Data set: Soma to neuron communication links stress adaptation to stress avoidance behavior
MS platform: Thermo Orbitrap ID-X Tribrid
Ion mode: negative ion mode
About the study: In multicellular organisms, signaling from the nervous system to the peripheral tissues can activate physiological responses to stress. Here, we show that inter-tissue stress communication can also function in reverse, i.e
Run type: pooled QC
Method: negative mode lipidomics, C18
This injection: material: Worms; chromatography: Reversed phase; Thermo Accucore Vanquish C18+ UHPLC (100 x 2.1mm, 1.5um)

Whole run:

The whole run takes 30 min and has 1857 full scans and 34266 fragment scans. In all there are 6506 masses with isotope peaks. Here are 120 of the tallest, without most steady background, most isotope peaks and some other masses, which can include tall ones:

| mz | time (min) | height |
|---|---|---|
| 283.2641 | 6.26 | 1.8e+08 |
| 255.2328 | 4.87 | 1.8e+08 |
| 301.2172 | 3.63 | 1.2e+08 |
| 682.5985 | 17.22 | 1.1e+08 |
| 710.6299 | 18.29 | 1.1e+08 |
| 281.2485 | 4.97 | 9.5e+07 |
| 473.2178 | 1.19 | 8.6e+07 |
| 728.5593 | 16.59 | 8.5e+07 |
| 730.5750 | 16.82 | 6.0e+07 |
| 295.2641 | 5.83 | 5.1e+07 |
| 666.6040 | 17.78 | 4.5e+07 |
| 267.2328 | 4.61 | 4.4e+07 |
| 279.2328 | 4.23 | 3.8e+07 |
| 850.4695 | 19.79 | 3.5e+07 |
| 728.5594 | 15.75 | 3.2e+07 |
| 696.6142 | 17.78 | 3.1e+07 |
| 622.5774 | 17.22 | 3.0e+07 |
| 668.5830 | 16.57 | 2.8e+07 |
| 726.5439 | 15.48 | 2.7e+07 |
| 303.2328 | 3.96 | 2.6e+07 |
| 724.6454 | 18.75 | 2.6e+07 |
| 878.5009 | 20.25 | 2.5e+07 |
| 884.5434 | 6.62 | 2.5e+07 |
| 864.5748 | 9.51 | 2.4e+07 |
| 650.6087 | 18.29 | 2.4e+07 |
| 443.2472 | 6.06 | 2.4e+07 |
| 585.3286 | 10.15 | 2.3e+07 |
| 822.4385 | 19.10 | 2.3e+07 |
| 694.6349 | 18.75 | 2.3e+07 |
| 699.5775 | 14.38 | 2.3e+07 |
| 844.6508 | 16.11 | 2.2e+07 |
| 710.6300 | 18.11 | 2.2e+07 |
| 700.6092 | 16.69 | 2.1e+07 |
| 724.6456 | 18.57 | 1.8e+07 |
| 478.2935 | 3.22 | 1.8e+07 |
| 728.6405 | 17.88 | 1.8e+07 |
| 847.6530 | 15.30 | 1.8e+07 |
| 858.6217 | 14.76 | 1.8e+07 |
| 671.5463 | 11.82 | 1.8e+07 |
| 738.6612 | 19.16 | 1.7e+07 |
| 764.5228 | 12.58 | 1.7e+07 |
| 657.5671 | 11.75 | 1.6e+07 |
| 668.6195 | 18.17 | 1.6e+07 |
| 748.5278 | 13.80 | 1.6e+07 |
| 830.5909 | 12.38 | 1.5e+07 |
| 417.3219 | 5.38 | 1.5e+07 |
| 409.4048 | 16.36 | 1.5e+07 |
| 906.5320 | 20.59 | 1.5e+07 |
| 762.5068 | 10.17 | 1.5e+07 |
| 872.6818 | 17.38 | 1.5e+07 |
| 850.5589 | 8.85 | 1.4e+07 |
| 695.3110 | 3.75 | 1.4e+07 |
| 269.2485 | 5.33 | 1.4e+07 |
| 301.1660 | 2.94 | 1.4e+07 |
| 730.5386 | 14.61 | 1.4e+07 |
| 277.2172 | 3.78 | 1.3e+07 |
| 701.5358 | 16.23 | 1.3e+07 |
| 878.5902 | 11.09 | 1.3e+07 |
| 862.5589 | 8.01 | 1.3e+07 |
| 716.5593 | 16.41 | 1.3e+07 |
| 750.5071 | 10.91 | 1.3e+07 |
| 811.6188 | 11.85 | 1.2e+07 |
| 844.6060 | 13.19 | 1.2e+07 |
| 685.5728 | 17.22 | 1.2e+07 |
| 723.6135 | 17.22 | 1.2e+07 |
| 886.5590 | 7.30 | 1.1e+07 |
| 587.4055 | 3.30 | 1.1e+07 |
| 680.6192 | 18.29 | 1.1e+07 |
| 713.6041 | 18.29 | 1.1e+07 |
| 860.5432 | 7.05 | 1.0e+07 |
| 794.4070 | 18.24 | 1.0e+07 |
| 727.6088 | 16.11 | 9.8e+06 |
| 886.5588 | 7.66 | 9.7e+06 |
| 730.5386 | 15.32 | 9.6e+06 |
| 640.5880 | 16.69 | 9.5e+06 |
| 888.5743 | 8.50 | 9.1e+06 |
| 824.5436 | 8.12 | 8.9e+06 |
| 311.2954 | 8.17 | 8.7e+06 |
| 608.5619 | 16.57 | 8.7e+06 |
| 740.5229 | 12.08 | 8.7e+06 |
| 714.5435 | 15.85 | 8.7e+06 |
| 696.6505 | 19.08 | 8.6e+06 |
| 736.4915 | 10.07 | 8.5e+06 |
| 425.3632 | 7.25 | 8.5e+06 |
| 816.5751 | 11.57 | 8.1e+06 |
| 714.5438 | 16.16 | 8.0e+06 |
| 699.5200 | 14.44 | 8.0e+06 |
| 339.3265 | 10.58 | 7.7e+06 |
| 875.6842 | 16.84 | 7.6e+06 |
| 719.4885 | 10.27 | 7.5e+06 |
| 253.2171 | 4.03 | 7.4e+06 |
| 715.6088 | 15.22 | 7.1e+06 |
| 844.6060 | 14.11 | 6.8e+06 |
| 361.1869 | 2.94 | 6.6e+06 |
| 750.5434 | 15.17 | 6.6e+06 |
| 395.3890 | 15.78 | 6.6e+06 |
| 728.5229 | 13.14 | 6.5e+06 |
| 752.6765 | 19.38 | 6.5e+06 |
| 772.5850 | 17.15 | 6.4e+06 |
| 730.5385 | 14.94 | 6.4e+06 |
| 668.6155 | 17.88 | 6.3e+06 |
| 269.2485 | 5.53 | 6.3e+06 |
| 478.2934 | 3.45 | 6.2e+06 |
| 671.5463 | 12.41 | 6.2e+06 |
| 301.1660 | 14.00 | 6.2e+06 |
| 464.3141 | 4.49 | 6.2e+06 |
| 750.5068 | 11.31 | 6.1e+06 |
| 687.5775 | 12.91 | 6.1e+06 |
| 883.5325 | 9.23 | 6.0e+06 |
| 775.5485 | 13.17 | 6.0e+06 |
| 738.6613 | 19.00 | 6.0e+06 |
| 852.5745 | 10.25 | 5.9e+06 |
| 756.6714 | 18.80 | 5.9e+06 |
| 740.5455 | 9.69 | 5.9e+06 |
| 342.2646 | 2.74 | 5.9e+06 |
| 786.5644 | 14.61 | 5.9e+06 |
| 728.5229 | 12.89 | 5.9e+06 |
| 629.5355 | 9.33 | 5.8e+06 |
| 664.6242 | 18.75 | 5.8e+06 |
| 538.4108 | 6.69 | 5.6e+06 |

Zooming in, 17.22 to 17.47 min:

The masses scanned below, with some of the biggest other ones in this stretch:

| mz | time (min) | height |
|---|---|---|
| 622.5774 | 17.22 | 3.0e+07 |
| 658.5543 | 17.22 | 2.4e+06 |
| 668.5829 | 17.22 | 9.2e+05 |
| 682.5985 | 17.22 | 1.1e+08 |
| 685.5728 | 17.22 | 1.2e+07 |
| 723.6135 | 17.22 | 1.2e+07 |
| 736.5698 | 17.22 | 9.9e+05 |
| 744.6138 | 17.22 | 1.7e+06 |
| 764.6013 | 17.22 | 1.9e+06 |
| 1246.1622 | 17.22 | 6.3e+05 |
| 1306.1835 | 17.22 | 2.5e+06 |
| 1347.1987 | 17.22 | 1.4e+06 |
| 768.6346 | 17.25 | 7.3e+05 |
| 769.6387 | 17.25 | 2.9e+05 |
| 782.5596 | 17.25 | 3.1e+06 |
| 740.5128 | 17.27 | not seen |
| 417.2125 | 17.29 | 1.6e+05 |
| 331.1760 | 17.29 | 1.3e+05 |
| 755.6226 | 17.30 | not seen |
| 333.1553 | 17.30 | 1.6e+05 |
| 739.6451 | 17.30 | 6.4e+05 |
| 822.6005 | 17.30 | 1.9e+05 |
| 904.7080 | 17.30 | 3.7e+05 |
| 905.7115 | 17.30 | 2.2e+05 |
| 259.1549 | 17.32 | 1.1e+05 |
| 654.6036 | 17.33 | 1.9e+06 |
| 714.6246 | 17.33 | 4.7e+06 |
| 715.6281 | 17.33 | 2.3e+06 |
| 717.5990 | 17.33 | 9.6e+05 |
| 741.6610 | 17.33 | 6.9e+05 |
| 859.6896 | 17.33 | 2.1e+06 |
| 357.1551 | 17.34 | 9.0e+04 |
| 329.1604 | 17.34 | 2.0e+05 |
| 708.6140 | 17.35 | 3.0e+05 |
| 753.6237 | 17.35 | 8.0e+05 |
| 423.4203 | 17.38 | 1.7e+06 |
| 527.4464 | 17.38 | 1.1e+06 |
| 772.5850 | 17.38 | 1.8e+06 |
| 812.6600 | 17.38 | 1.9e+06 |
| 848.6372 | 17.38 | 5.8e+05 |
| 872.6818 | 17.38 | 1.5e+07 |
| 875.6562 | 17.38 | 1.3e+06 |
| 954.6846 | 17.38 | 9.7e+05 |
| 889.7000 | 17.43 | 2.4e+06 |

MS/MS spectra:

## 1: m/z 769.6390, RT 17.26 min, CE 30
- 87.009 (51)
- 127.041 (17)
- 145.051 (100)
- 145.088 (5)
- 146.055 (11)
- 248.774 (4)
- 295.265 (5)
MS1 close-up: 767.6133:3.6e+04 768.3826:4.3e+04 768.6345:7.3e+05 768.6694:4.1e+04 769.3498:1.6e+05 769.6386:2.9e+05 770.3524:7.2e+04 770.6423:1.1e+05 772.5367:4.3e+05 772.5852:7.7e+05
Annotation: Unknown.

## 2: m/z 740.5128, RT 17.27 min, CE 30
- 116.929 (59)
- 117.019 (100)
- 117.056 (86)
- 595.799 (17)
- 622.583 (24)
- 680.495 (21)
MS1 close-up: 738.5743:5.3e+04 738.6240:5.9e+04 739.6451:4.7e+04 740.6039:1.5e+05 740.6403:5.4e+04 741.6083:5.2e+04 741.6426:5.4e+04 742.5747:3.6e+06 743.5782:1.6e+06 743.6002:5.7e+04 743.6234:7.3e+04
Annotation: No annotation.

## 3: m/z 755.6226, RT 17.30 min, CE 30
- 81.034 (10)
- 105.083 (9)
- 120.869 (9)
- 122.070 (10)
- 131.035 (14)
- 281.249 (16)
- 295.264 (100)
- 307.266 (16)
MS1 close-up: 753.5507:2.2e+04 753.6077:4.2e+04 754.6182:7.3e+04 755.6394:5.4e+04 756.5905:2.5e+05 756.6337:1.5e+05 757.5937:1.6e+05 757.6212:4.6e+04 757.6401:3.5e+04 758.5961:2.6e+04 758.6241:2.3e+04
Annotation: No confident match or formula.

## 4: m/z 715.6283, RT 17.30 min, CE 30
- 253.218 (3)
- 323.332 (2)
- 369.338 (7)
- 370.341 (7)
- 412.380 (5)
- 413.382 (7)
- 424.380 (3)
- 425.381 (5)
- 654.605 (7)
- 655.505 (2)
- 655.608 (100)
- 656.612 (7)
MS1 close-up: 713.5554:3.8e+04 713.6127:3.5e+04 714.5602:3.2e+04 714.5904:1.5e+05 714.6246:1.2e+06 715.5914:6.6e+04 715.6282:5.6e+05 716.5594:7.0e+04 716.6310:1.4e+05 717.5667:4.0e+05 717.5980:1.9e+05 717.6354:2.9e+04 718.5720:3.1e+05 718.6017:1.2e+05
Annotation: Ion formula C42H84NO7-; adduct and structure open. What was isolated is the M+1 isotope of that ion.

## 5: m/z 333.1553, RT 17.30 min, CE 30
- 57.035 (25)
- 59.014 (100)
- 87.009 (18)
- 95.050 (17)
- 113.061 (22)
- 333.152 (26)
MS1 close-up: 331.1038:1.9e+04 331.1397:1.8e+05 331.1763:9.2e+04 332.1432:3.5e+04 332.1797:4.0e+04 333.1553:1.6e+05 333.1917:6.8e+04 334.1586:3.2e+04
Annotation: Ion formula C15H25O8-; adduct and structure open. Estimated probability 0.98.
Assigned peaks:
  57.035 = C3H5O-
  59.014 = C2H3O2-
  87.009 = C3H3O3-
  95.050 = C6H7O-
  113.061 = C6H9O2-
  333.152 = C15H25O8- (precursor)

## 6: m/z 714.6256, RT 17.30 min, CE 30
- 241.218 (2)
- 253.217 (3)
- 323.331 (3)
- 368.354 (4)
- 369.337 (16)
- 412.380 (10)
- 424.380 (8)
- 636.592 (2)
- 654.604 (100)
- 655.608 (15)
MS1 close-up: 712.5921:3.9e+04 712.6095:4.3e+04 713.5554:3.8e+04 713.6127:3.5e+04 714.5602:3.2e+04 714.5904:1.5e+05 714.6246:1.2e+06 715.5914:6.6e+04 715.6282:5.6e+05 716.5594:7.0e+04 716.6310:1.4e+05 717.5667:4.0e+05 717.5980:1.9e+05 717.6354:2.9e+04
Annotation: C42H84NO7-; most likely C40H81NO5 as [M+CH3COO]-. No structure assigned. Estimated probability 0.99. Class: Sphingolipids.
Assigned peaks:
  369.337 = C23H45O3-
  412.380 = C25H50NO3-
  424.380 = C26H50NO3-
  654.604 = C40H80NO5- (C2H4O2 lost)

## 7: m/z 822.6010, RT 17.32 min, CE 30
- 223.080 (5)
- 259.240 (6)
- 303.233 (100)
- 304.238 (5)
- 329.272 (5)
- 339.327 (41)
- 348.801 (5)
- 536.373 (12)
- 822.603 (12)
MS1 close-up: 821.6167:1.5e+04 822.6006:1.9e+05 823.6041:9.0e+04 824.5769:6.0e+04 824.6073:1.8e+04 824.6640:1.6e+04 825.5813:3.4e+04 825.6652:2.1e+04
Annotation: C47H85NO8P-; most likely C47H86NO8P as [M-H]-. No structure assigned. Estimated probability 0.99. Class: Glycerophospholipids.
Assigned peaks:
  303.233 = C20H31O2-
  339.327 = C22H43O2-
  536.373 = C27H55NO7P-
  822.603 = C47H85NO8P- (precursor)

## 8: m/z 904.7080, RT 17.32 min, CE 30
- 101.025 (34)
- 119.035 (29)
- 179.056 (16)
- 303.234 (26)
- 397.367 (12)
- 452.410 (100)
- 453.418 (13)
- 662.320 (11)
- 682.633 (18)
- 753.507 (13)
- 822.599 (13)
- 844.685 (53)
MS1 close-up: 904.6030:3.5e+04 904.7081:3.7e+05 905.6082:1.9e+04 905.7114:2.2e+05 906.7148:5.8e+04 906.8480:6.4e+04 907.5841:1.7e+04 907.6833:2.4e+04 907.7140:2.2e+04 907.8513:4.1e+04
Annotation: C50H98NO12-; most likely C48H95NO10 as [M+CH3COO]-. No structure assigned. Estimated probability 0.94.
Assigned peaks:
  101.025 = C4H5O3-
  119.035 = C4H7O4-
  179.056 = C6H11O6-
  303.234 = C20H31O2-
  452.410 = C28H54NO3-

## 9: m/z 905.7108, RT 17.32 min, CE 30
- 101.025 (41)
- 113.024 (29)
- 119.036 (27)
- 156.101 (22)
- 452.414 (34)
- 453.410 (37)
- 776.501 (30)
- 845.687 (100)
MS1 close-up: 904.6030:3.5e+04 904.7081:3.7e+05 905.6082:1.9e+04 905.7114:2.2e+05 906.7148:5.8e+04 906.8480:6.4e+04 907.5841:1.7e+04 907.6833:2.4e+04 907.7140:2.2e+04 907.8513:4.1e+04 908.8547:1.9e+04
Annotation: Tentative composition C50H98NO12-. What was isolated is the M+1 isotope of that ion.

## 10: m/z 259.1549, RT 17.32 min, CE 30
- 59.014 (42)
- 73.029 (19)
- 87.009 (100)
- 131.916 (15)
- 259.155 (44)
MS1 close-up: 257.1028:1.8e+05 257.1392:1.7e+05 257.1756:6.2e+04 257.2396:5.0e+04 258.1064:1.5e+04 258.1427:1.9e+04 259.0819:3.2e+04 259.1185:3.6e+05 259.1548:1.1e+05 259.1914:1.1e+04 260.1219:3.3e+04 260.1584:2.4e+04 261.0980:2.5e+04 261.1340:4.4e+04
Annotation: Ion formula C13H23O5-; adduct and structure open. Estimated probability 0.99.
Assigned peaks:
  59.014 = C2H3O2-
  73.029 = C3H5O2-
  87.009 = C3H3O3-
  259.155 = C13H23O5- (precursor)

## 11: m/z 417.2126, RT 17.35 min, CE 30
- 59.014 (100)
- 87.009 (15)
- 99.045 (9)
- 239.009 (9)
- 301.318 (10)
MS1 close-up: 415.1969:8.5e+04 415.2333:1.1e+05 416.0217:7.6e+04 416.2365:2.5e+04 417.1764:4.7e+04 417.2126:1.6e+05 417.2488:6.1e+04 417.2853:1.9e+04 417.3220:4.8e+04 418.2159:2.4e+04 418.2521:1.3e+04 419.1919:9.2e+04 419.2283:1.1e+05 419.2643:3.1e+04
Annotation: Ion formula C20H33O9-; adduct and structure open. Estimated probability 0.92.
Assigned peaks:
  59.014 = C2H3O2-
  87.009 = C3H3O3-
  99.045 = C5H7O2-

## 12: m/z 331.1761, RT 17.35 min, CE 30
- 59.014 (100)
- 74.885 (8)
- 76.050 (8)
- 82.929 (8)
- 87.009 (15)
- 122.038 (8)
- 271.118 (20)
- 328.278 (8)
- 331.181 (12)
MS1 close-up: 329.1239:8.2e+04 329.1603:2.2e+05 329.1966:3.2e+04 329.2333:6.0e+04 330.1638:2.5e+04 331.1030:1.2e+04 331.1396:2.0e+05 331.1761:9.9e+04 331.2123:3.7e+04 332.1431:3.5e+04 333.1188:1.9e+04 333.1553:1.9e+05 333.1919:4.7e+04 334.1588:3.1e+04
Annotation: Ion formula C16H27O7-; adduct and structure open. Estimated probability 0.98.
Assigned peaks:
  59.014 = C2H3O2-
  87.009 = C3H3O3-
  271.118 = C13H19O6- (C3H8O lost)

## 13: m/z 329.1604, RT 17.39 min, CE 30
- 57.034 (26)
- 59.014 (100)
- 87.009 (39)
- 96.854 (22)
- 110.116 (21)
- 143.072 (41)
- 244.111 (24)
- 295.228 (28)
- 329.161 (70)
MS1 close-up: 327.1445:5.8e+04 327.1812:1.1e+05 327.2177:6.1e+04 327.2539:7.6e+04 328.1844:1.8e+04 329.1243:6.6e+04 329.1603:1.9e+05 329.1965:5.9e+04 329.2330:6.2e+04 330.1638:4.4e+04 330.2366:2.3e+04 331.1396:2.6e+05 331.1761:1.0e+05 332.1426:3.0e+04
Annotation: Ion formula C16H25O7-; adduct and structure open. This scan alone may not settle the call. Estimated probability 0.93.
Assigned peaks:
  57.034 = C3H5O-
  59.014 = C2H3O2-
  87.009 = C3H3O3-
  143.072 = C7H11O3-
  244.111 = C15H16O3-•
  329.161 = C16H25O7- (precursor)

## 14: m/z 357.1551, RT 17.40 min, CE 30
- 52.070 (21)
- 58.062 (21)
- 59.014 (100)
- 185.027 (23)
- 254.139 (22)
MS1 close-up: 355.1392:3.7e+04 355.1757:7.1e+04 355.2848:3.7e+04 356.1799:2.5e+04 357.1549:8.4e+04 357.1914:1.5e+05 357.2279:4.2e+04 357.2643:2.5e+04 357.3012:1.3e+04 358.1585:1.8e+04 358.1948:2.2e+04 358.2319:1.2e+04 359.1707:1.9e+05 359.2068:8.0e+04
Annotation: Tentative composition C17H25O8-. Estimated probability 0.54. The spectrum may be mixed.
Assigned peaks:
  59.014 = C2H3O2-

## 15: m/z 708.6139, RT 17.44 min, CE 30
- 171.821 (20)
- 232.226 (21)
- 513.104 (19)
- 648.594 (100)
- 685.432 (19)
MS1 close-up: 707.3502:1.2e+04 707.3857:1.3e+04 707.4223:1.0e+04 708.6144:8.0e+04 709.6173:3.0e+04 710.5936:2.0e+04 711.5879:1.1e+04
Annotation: Likely the lipid Cer 41:2;O3 (C41H79NO4, [M+CH3COO]-). Estimated probability 0.70.
Assigned peaks:
  648.594 = C41H78NO4- (C2H4O2 lost)

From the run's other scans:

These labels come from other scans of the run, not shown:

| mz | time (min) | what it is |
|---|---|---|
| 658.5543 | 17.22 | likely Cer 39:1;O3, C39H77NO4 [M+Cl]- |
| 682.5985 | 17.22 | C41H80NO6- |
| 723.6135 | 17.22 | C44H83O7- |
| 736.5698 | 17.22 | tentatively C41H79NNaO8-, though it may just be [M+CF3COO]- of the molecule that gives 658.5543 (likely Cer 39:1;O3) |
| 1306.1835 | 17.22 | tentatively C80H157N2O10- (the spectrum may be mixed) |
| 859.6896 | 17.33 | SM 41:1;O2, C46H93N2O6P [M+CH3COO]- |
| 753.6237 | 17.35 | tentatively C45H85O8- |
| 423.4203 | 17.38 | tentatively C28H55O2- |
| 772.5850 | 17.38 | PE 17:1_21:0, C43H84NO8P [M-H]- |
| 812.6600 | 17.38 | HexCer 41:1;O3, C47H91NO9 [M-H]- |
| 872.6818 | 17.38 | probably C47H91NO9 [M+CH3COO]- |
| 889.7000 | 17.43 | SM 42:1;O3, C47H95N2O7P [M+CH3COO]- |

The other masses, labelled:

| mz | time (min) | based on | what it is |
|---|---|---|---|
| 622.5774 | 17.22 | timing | probably [M-H]- of the molecule that gives 658.5543 (likely Cer 39:1;O3) |
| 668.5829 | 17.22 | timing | probably [M+HCOO]- of the molecule that gives 658.5543 (likely Cer 39:1;O3) |
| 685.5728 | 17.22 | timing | probably [M+NO3]- of the molecule that gives 658.5543 (likely Cer 39:1;O3) |
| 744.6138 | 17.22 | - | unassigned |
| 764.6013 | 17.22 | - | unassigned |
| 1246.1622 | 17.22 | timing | probably [2M-H]- of the molecule that gives 658.5543 (likely Cer 39:1;O3) |
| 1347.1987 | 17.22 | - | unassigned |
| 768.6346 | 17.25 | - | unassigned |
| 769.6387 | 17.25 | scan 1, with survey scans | probably an isotope peak of 768.6346 |
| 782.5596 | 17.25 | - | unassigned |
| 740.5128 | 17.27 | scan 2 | unassigned |
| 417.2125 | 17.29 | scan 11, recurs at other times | C20H33O9- (perhaps background, or a peak's tail) |
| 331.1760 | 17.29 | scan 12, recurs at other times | C16H27O7- (perhaps background, or a peak's tail) |
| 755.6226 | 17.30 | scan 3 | unassigned |
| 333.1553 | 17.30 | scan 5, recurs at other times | C15H25O8- (perhaps background, or a peak's tail) |
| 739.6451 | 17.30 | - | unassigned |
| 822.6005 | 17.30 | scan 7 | probably C47H86NO8P [M-H]- |
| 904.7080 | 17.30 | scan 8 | probably C48H95NO10 [M+CH3COO]- |
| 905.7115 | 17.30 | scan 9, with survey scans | probably an isotope peak of 904.7080 |
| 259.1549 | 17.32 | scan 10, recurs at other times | C13H23O5- (perhaps background, or a peak's tail) |
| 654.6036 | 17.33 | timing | probably [M-H]- of the molecule that gives 714.6246 (C40H81NO5) |
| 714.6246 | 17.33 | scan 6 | probably C40H81NO5 [M+CH3COO]- |
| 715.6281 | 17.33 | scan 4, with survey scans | probably an isotope peak of 714.6246 |
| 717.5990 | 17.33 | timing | probably [M+NO3]- of the molecule that gives 714.6246 (C40H81NO5) |
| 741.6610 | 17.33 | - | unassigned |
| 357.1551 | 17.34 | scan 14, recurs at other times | tentatively C17H25O8- (the spectrum may be mixed) (perhaps background, or a peak's tail) |
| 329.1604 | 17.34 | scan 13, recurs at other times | probably C16H25O7- (perhaps background, or a peak's tail) |
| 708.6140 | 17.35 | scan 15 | likely Cer 41:2;O3, C41H79NO4 [M+CH3COO]- |
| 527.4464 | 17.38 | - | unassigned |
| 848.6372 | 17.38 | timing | probably [M+Cl]- of the molecule that gives 812.6600 (HexCer 41:1;O3) |
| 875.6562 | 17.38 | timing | probably [M+NO3]- of the molecule that gives 812.6600 (HexCer 41:1;O3) |
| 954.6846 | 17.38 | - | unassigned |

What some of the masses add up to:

- At 17.22 min, 5 masses probably come from one molecule, likely Cer 39:1;O3 (C39H77NO4): 658.5543 [M+Cl]-, 622.5774 [M-H]-, 668.5829 [M+HCOO]-, 685.5728 [M+NO3]- and 1246.1622 [2M-H]-.
- At 17.33 min, 3 masses probably come from one molecule, C40H81NO5: 714.6246 [M+CH3COO]-, 654.6036 [M-H]- and 717.5990 [M+NO3]-.
- At 17.38 min, 3 masses probably come from one molecule, HexCer 41:1;O3 (C47H91NO9): 812.6600 [M-H]-, 848.6372 [M+Cl]- and 875.6562 [M+NO3]-.